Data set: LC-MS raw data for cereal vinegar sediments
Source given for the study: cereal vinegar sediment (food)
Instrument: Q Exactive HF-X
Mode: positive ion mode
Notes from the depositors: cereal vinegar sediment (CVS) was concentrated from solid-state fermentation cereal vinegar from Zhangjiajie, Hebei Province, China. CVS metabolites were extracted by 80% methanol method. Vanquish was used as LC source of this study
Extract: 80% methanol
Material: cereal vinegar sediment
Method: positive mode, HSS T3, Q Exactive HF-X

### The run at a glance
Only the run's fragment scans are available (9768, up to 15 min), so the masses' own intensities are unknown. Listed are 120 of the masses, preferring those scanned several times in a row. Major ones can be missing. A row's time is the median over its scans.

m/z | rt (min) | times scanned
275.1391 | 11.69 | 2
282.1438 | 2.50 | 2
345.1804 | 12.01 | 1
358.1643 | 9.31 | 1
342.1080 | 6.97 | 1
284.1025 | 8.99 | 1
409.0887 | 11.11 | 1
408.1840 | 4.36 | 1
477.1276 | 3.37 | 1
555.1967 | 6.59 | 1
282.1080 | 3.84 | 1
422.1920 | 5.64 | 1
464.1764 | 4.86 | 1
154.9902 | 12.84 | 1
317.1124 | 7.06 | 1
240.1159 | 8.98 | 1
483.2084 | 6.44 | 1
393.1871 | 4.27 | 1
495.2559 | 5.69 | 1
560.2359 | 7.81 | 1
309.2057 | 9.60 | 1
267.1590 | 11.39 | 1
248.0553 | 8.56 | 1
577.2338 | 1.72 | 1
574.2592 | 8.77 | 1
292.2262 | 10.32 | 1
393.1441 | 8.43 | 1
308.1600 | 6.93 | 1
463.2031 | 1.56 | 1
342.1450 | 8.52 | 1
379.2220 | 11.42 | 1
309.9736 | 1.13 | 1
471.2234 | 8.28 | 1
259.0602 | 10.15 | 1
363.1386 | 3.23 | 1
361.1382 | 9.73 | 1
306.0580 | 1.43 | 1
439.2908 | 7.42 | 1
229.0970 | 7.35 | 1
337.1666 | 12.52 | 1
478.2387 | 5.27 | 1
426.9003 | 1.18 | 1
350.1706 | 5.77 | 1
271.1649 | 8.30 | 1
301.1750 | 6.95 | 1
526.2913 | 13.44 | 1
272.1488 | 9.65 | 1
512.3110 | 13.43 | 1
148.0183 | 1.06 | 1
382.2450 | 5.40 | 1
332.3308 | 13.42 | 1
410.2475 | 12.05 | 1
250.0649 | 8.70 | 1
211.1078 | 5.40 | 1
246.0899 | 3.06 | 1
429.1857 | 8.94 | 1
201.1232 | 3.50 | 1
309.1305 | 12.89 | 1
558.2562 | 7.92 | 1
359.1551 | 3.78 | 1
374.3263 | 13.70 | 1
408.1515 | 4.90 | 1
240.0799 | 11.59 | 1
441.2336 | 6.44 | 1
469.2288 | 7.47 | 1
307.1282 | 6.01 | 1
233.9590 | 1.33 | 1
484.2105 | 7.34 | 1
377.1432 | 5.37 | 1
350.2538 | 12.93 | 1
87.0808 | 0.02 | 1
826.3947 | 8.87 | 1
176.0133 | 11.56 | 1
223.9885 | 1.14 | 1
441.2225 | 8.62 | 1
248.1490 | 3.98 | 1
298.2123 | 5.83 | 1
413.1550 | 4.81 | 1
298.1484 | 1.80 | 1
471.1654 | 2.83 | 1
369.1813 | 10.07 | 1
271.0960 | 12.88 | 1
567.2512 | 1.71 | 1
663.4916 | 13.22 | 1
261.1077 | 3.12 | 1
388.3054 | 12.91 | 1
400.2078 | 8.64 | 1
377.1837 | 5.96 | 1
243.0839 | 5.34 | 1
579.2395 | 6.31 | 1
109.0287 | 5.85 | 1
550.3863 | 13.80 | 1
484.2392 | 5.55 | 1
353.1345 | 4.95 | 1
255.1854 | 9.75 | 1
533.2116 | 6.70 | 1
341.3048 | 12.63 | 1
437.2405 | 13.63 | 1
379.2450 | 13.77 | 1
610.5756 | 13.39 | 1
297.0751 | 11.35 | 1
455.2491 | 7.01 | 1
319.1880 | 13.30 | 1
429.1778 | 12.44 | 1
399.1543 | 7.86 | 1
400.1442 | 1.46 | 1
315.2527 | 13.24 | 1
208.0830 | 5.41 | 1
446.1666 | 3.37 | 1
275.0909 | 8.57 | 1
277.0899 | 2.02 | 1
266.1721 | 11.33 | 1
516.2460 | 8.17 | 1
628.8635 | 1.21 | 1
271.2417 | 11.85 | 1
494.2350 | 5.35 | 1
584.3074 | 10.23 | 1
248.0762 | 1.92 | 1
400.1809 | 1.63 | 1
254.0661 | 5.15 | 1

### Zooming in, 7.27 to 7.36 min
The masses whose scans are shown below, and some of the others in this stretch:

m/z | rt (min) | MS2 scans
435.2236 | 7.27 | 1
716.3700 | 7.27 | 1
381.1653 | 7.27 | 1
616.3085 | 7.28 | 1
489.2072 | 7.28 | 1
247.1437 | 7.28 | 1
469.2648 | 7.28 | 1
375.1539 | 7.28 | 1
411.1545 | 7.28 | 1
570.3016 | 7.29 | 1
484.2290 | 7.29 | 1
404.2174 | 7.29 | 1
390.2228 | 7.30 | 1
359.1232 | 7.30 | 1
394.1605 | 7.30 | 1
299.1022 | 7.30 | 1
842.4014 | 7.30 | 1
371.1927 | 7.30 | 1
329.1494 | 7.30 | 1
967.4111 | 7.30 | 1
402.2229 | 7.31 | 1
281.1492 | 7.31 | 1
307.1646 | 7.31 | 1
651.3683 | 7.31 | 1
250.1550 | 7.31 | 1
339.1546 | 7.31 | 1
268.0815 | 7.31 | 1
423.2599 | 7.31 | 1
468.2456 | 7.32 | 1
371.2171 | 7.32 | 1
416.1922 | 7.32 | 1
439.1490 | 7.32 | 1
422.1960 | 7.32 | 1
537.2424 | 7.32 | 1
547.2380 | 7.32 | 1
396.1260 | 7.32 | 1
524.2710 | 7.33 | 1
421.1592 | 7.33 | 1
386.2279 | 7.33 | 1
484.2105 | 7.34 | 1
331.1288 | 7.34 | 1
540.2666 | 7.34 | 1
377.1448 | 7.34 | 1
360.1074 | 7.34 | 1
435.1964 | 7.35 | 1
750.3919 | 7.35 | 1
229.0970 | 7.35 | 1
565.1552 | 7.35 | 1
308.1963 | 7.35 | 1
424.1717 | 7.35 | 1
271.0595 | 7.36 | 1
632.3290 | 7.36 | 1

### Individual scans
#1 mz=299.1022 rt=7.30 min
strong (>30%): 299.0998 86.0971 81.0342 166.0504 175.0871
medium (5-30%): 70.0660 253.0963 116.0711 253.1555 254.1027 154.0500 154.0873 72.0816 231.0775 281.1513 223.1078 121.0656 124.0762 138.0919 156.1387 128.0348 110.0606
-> Ranked ion formulas (unconfirmed): C16H15N2O4+ 0.89. If right, neutral C16H14N2O4, [M+H]+. If C16H15N2O4+: assigned ions: 231.0775 C12H11N2O3+, 175.0871 C10H11N2O+, 166.0504 C8H8NO3+, 154.0500 C7H8NO3+, 128.0348 C5H6NO3+, 124.0762 C7H10NO+, 121.0656 C8H9O+, 110.0606 C6H8NO+, 81.0342 C5H5O+, 70.0660 C4H8N+.

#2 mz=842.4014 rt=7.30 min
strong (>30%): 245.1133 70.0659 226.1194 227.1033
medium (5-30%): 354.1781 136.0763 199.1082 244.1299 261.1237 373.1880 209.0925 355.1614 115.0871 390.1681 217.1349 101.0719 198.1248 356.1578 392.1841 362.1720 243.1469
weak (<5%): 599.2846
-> Low-mass fragments fit 136.0763 C8H10NO+, 115.0871 C5H11N2O+, 70.0659 C4H8N+. Commonly read as 136.0763 (tyrosine immonium), 70.0659 (proline immonium), though other structures fit.

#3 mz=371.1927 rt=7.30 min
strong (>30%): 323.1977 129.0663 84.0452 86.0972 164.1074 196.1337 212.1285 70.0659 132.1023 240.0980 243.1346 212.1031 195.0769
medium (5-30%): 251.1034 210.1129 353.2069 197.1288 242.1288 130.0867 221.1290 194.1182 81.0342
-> Low-mass fragments fit 164.1074 C10H14NO+, 132.1023 C6H14NO2+, 130.0867 C6H12NO2+, 129.0663 C5H9N2O2+, 86.0972 C5H12N+, 84.0452 C4H6NO+, 81.0342 C5H5O+, 70.0659 C4H8N+. Commonly read as 86.0972 (leucine or isoleucine immonium), 84.0452 (glutamate or glutamine fragment), 70.0659 (proline immonium), though other structures fit.

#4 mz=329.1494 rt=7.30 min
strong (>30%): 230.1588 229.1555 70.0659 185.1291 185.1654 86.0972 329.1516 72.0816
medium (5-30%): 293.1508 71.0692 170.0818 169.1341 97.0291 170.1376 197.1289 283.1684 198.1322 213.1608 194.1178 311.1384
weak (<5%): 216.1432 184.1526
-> Best ion formula, uncertain: C18H21N2O4+. This ion alone may not settle the call.

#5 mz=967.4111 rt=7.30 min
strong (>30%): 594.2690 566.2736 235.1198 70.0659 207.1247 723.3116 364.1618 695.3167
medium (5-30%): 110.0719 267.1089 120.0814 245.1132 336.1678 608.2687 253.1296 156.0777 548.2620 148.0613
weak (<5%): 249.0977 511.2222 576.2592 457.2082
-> Low-mass fragments fit 156.0777 C6H10N3O2+, 148.0613 C5H10NO4+, 120.0814 C8H10N+, 110.0719 C5H8N3+, 70.0659 C4H8N+. Commonly read as 110.0719 (histidine immonium), 70.0659 (proline immonium), though other structures fit.

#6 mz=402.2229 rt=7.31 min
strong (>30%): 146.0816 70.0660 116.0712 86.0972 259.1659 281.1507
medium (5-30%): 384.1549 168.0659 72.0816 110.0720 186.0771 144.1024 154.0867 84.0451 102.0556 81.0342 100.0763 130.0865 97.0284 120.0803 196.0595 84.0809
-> C18H32N3O7+; most likely C18H31N3O7 as [M+H]+. No structure assigned. Estimated probability 0.99. Class: Carboxylic acids and derivatives.
Peaks: 281.1507 C14H21N2O4+; 259.1659 C12H23N2O4+; 186.0771 C8H12NO4+; 168.0659 C8H10NO3+; 154.0867 C8H12NO2+; 146.0816 C6H12NO3+; 144.1024 C7H14NO2+; 130.0865 C6H12NO2+; 116.0712 C5H10NO2+; 110.0720 C5H8N3+; 102.0556 C4H8NO2+; 100.0763 C5H10NO+; 97.0284 C5H5O2+; 86.0972 C5H12N+; 84.0809 C5H10N+; 84.0451 C4H6NO+; 81.0342 C5H5O+; 72.0816 C4H10N+; 70.0660 C4H8N+

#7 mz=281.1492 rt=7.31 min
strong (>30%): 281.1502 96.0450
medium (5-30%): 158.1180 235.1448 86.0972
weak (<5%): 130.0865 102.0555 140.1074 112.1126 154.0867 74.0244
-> Composition C14H21N2O4+; not identified further. Estimated probability 1.00. Class: Carboxylic acids and derivatives.
Peaks: 281.1502 C14H21N2O4+ (precursor); 235.1448 C13H19N2O2+ loss of CH2O2; 158.1180 C8H16NO2+; 140.1074 C8H14NO+; 130.0865 C6H12NO2+; 112.1126 C7H14N+; 102.0555 C4H8NO2+; 96.0450 C5H6NO+; 86.0972 C5H12N+

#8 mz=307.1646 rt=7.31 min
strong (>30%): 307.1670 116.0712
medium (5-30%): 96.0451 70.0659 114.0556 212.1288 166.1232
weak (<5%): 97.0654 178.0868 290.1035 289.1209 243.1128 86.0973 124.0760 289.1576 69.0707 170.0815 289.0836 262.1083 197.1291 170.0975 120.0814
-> Composition C16H23N2O4+; not identified further. Estimated probability 0.94. Class: Carboxylic acids and derivatives.
Peaks: 307.1670 C16H23N2O4+ (precursor); 262.1083 C14H16NO4+ loss of C2H7N; 212.1288 C11H18NO3+ loss of C5H5NO; 197.1291 C10H17N2O2+; 178.0868 C10H12NO2+; 170.0815 C8H12NO3+; 166.1232 C10H16NO+; 124.0760 C7H10NO+; 116.0712 C5H10NO2+; 114.0556 C5H8NO2+; 97.0654 C6H9O+; 96.0451 C5H6NO+; 86.0973 C5H12N+; 70.0659 C4H8N+; 69.0707 C5H9+

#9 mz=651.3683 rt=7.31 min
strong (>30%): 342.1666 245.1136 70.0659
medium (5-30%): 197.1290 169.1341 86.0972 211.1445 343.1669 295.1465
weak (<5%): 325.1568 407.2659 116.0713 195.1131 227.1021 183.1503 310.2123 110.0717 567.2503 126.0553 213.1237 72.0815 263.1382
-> Ranked ion formulas (unconfirmed): C29H52N6NaO9+ 0.08. Low-mass fragments fit 169.1341 C9H17N2O+, 86.0972 C5H12N+, 70.0659 C4H8N+. Commonly read as 70.0659 (proline immonium), though other structures fit.

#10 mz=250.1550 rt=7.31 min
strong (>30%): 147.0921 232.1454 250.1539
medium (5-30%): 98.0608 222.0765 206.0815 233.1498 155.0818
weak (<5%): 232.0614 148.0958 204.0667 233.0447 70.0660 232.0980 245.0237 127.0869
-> Ranked ion formulas (unconfirmed): C13H20N3O2+ 0.94. If right, neutral C13H19N3O2, [M+H]+. If C13H20N3O2+: fragment formulas: 232.1454 C13H18N3O+, 155.0818 C7H11N2O2+, 147.0921 C9H11N2+, 98.0608 C5H8NO+. Precursor loses H2O to 232.1454.

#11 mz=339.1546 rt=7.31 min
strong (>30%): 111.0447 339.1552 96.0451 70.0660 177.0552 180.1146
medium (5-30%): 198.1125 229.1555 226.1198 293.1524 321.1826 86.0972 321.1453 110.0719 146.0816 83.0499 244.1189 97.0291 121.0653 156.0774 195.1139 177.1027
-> Composition C16H23N2O6+; not identified further. This ion alone may not settle the call. Estimated probability 0.93.
Peaks: 339.1552 C16H23N2O6+ (precursor); 321.1453 C16H21N2O5+ loss of H2O; 244.1189 C11H18NO5+ loss of C5H5NO; 198.1125 C10H16NO3+; 195.1139 C10H15N2O2+; 180.1146 C11H16O2+•; 177.1027 C10H13N2O+; 177.0552 C10H9O3+; 146.0816 C6H12NO3+; 121.0653 C8H9O+; 111.0447 C6H7O2+; 97.0291 C5H5O2+; 96.0451 C5H6NO+; 86.0972 C5H12N+; 83.0499 C5H7O+; 70.0660 C4H8N+

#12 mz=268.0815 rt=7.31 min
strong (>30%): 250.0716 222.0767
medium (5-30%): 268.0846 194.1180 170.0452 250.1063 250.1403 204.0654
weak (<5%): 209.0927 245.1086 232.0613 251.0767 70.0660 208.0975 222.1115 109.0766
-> C12H14NO6+; most likely C12H13NO6 as [M+H]+. No structure assigned. Estimated probability 0.86.
Peaks: 268.0846 C12H14NO6+ (precursor); 250.0716 C12H12NO5+ loss of H2O; 232.0613 C12H10NO4+ loss of 2 H2O; 222.0767 C11H12NO4+ loss of CH2O2; 170.0452 C7H8NO4+ loss of C5H6O2

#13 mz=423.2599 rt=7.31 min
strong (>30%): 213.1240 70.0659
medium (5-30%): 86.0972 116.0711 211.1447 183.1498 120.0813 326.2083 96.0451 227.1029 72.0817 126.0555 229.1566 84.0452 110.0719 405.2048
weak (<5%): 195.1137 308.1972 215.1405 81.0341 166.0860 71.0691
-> C21H35N4O5+; most likely C21H34N4O5 as [M+H]+. No structure assigned. Estimated probability 0.96. Class: Polypeptides.
Peaks: 326.2083 C16H28N3O4+ loss of C5H7NO; 308.1972 C16H26N3O3+; 229.1566 C11H21N2O3+; 227.1029 C10H15N2O4+; 215.1405 C10H19N2O3+; 213.1240 C10H17N2O3+; 211.1447 C11H19N2O2+; 195.1137 C10H15N2O2+; 183.1498 C10H19N2O+; 126.0555 C6H8NO2+; 120.0813 C8H10N+; 116.0711 C5H10NO2+; 110.0719 C5H8N3+; 96.0451 C5H6NO+; 86.0972 C5H12N+; 84.0452 C4H6NO+; 81.0341 C5H5O+; 72.0817 C4H10N+; 70.0659 C4H8N+

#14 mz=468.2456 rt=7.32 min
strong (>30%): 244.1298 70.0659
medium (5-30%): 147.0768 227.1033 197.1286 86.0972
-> Composition C21H34N5O7+; not identified further. Estimated probability 1.00. Class: Polypeptides.
Peaks: 244.1298 C10H18N3O4+; 227.1033 C10H15N2O4+; 197.1286 C10H17N2O2+; 147.0768 C5H11N2O3+; 86.0972 C5H12N+; 70.0659 C4H8N+

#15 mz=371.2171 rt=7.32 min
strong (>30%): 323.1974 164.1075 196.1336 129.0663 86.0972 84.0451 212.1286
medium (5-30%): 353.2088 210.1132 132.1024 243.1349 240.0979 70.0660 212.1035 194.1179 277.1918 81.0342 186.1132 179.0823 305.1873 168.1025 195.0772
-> C18H31N2O6+; most likely C18H30N2O6 as [M+H]+. No structure assigned. Estimated probability 0.87.
Peaks: 353.2088 C18H29N2O5+ loss of H2O; 323.1974 C17H27N2O4+ loss of CH4O2; 305.1873 C17H25N2O3+; 277.1918 C16H25N2O2+ loss of C2H6O4; 243.1349 C11H19N2O4+; 212.1286 C11H18NO3+; 210.1132 C11H16NO3+; 196.1336 C11H18NO2+; 195.0772 C9H11N2O3+; 194.1179 C11H16NO2+; 186.1132 C9H16NO3+; 179.0823 C9H11N2O2+; 168.1025 C9H14NO2+; 164.1075 C10H14NO+; 132.1024 C6H14NO2+; 129.0663 C5H9N2O2+; 86.0972 C5H12N+; 84.0451 C4H6NO+; 81.0342 C5H5O+; 70.0660 C4H8N+

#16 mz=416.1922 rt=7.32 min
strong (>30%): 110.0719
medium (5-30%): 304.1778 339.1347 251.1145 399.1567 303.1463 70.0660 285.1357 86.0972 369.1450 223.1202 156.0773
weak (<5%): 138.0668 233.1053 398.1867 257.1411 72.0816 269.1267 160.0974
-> C20H26N5O5+; most likely C20H25N5O5 as [M+H]+. No structure assigned. Estimated probability 0.98.
Peaks: 339.1347 C19H19N2O4+ loss of CH7N3O; 304.1778 C15H22N5O2+; 303.1463 C15H19N4O3+; 285.1357 C15H17N4O2+; 251.1145 C11H15N4O3+; 223.1202 C10H15N4O2+; 156.0773 C6H10N3O2+; 110.0719 C5H8N3+; 86.0972 C5H12N+; 70.0660 C4H8N+

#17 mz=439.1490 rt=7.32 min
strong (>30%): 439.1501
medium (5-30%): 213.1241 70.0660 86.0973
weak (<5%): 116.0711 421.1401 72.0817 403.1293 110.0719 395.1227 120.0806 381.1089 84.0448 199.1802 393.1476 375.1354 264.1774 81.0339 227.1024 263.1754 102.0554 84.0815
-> Ranked ion formulas (unconfirmed): C18H24ClN6O5+ 0.10. Precursor loses H2O to 421.1401, 2 H2O to 403.1293. Low-mass fragments fit 116.0711 C5H10NO2+, 110.0719 C5H8N3+, 86.0973 C5H12N+, 84.0448 C4H6NO+, 81.0339 C5H5O+, 70.0660 C4H8N+. Commonly read as 86.0973 (leucine or isoleucine immonium), 70.0660 (proline immonium), though other structures fit.

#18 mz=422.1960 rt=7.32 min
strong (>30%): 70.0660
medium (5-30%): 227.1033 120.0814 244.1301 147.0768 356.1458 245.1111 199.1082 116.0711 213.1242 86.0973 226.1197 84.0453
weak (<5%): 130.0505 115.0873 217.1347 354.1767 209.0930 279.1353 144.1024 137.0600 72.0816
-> Low-mass fragments fit 147.0768 C5H11N2O3+, 120.0814 C8H10N+, 116.0711 C5H10NO2+, 86.0973 C5H12N+, 84.0453 C4H6NO+. Commonly read as 120.0814 (phenylalanine immonium), though other structures fit.

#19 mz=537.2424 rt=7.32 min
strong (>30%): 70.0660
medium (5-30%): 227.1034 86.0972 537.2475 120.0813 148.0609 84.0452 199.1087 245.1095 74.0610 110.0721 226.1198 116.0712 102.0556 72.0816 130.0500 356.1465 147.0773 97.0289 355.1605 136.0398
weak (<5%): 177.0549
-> Low-mass fragments fit 148.0609 C5H10NO4+, 147.0773 C5H11N2O3+, 130.0500 C5H8NO3+, 120.0813 C8H10N+, 116.0712 C5H10NO2+, 110.0721 C5H8N3+, 102.0556 C4H8NO2+, 97.0289 C5H5O2+, 86.0972 C5H12N+, 84.0452 C4H6NO+, 72.0816 C4H10N+. Commonly read as 86.0972 (leucine or isoleucine immonium), though other structures fit.

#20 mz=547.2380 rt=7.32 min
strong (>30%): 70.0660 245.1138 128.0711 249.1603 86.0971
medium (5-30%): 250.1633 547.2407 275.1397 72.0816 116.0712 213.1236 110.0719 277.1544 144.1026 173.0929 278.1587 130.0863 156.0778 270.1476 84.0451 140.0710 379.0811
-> Low-mass fragments fit 173.0929 C7H13N2O3+, 156.0778 C6H10N3O2+, 144.1026 C7H14NO2+, 140.0710 C7H10NO2+, 130.0863 C6H12NO2+, 128.0711 C6H10NO2+, 116.0712 C5H10NO2+, 110.0719 C5H8N3+, 86.0971 C5H12N+, 84.0451 C4H6NO+, 72.0816 C4H10N+, 70.0660 C4H8N+. Commonly read as 86.0971 (leucine or isoleucine immonium), 70.0660 (proline immonium), though other structures fit.

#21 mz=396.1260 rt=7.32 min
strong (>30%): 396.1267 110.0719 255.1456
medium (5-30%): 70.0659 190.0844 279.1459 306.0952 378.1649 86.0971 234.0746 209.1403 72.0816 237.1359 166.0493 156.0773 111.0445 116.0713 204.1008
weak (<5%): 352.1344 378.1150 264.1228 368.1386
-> Precursor loses C6H10O5 to 234.0746. Low-mass fragments fit 156.0773 C6H10N3O2+, 116.0713 C5H10NO2+, 111.0445 C6H7O2+, 110.0719 C5H8N3+, 86.0971 C5H12N+, 70.0659 C4H8N+. Commonly read as 110.0719 (histidine immonium), 70.0659 (proline immonium), though other structures fit.

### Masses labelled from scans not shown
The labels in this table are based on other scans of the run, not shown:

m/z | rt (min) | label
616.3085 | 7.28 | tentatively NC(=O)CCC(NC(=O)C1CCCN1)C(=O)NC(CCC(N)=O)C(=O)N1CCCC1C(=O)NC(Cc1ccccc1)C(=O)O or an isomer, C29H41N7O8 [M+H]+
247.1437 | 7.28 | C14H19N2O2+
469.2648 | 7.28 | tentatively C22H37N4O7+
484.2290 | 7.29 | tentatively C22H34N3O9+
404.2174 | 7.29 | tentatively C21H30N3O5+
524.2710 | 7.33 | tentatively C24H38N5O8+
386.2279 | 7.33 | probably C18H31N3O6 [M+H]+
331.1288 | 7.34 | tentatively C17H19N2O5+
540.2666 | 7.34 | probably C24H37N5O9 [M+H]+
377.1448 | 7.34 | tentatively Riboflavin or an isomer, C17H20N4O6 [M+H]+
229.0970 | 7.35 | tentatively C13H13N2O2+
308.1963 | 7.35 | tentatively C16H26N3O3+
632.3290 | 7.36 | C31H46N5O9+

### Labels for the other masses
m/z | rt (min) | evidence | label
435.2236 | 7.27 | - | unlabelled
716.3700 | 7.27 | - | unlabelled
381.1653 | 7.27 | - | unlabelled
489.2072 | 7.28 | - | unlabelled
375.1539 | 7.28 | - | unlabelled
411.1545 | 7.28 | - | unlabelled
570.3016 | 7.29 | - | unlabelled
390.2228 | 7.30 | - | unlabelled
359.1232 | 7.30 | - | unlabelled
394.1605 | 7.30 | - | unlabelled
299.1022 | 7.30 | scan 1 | unlabelled
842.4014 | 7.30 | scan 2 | unlabelled
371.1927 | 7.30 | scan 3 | unlabelled
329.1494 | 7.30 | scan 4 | tentatively C18H21N2O4+
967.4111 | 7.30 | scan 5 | unlabelled
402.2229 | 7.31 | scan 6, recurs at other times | probably C18H31N3O7 [M+H]+ (perhaps background, or a peak's tail)
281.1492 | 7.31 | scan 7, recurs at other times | C14H21N2O4+ (perhaps background, or a peak's tail)
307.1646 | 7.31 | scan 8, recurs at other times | C16H23N2O4+ (perhaps background, or a peak's tail)
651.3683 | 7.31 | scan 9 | unlabelled
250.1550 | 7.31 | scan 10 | unlabelled
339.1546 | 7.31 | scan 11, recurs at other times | probably C16H23N2O6+ (perhaps background, or a peak's tail)
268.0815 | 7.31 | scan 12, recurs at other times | probably C12H13NO6 [M+H]+ (perhaps background, or a peak's tail)
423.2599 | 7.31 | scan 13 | probably C21H34N4O5 [M+H]+
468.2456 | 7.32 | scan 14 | C21H34N5O7+
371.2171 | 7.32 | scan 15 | probably C18H30N2O6 [M+H]+
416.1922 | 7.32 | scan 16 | probably C20H25N5O5 [M+H]+
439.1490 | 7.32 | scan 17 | unlabelled
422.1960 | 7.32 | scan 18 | unlabelled
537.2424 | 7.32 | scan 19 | unlabelled
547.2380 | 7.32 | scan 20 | unlabelled
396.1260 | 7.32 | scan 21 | unlabelled
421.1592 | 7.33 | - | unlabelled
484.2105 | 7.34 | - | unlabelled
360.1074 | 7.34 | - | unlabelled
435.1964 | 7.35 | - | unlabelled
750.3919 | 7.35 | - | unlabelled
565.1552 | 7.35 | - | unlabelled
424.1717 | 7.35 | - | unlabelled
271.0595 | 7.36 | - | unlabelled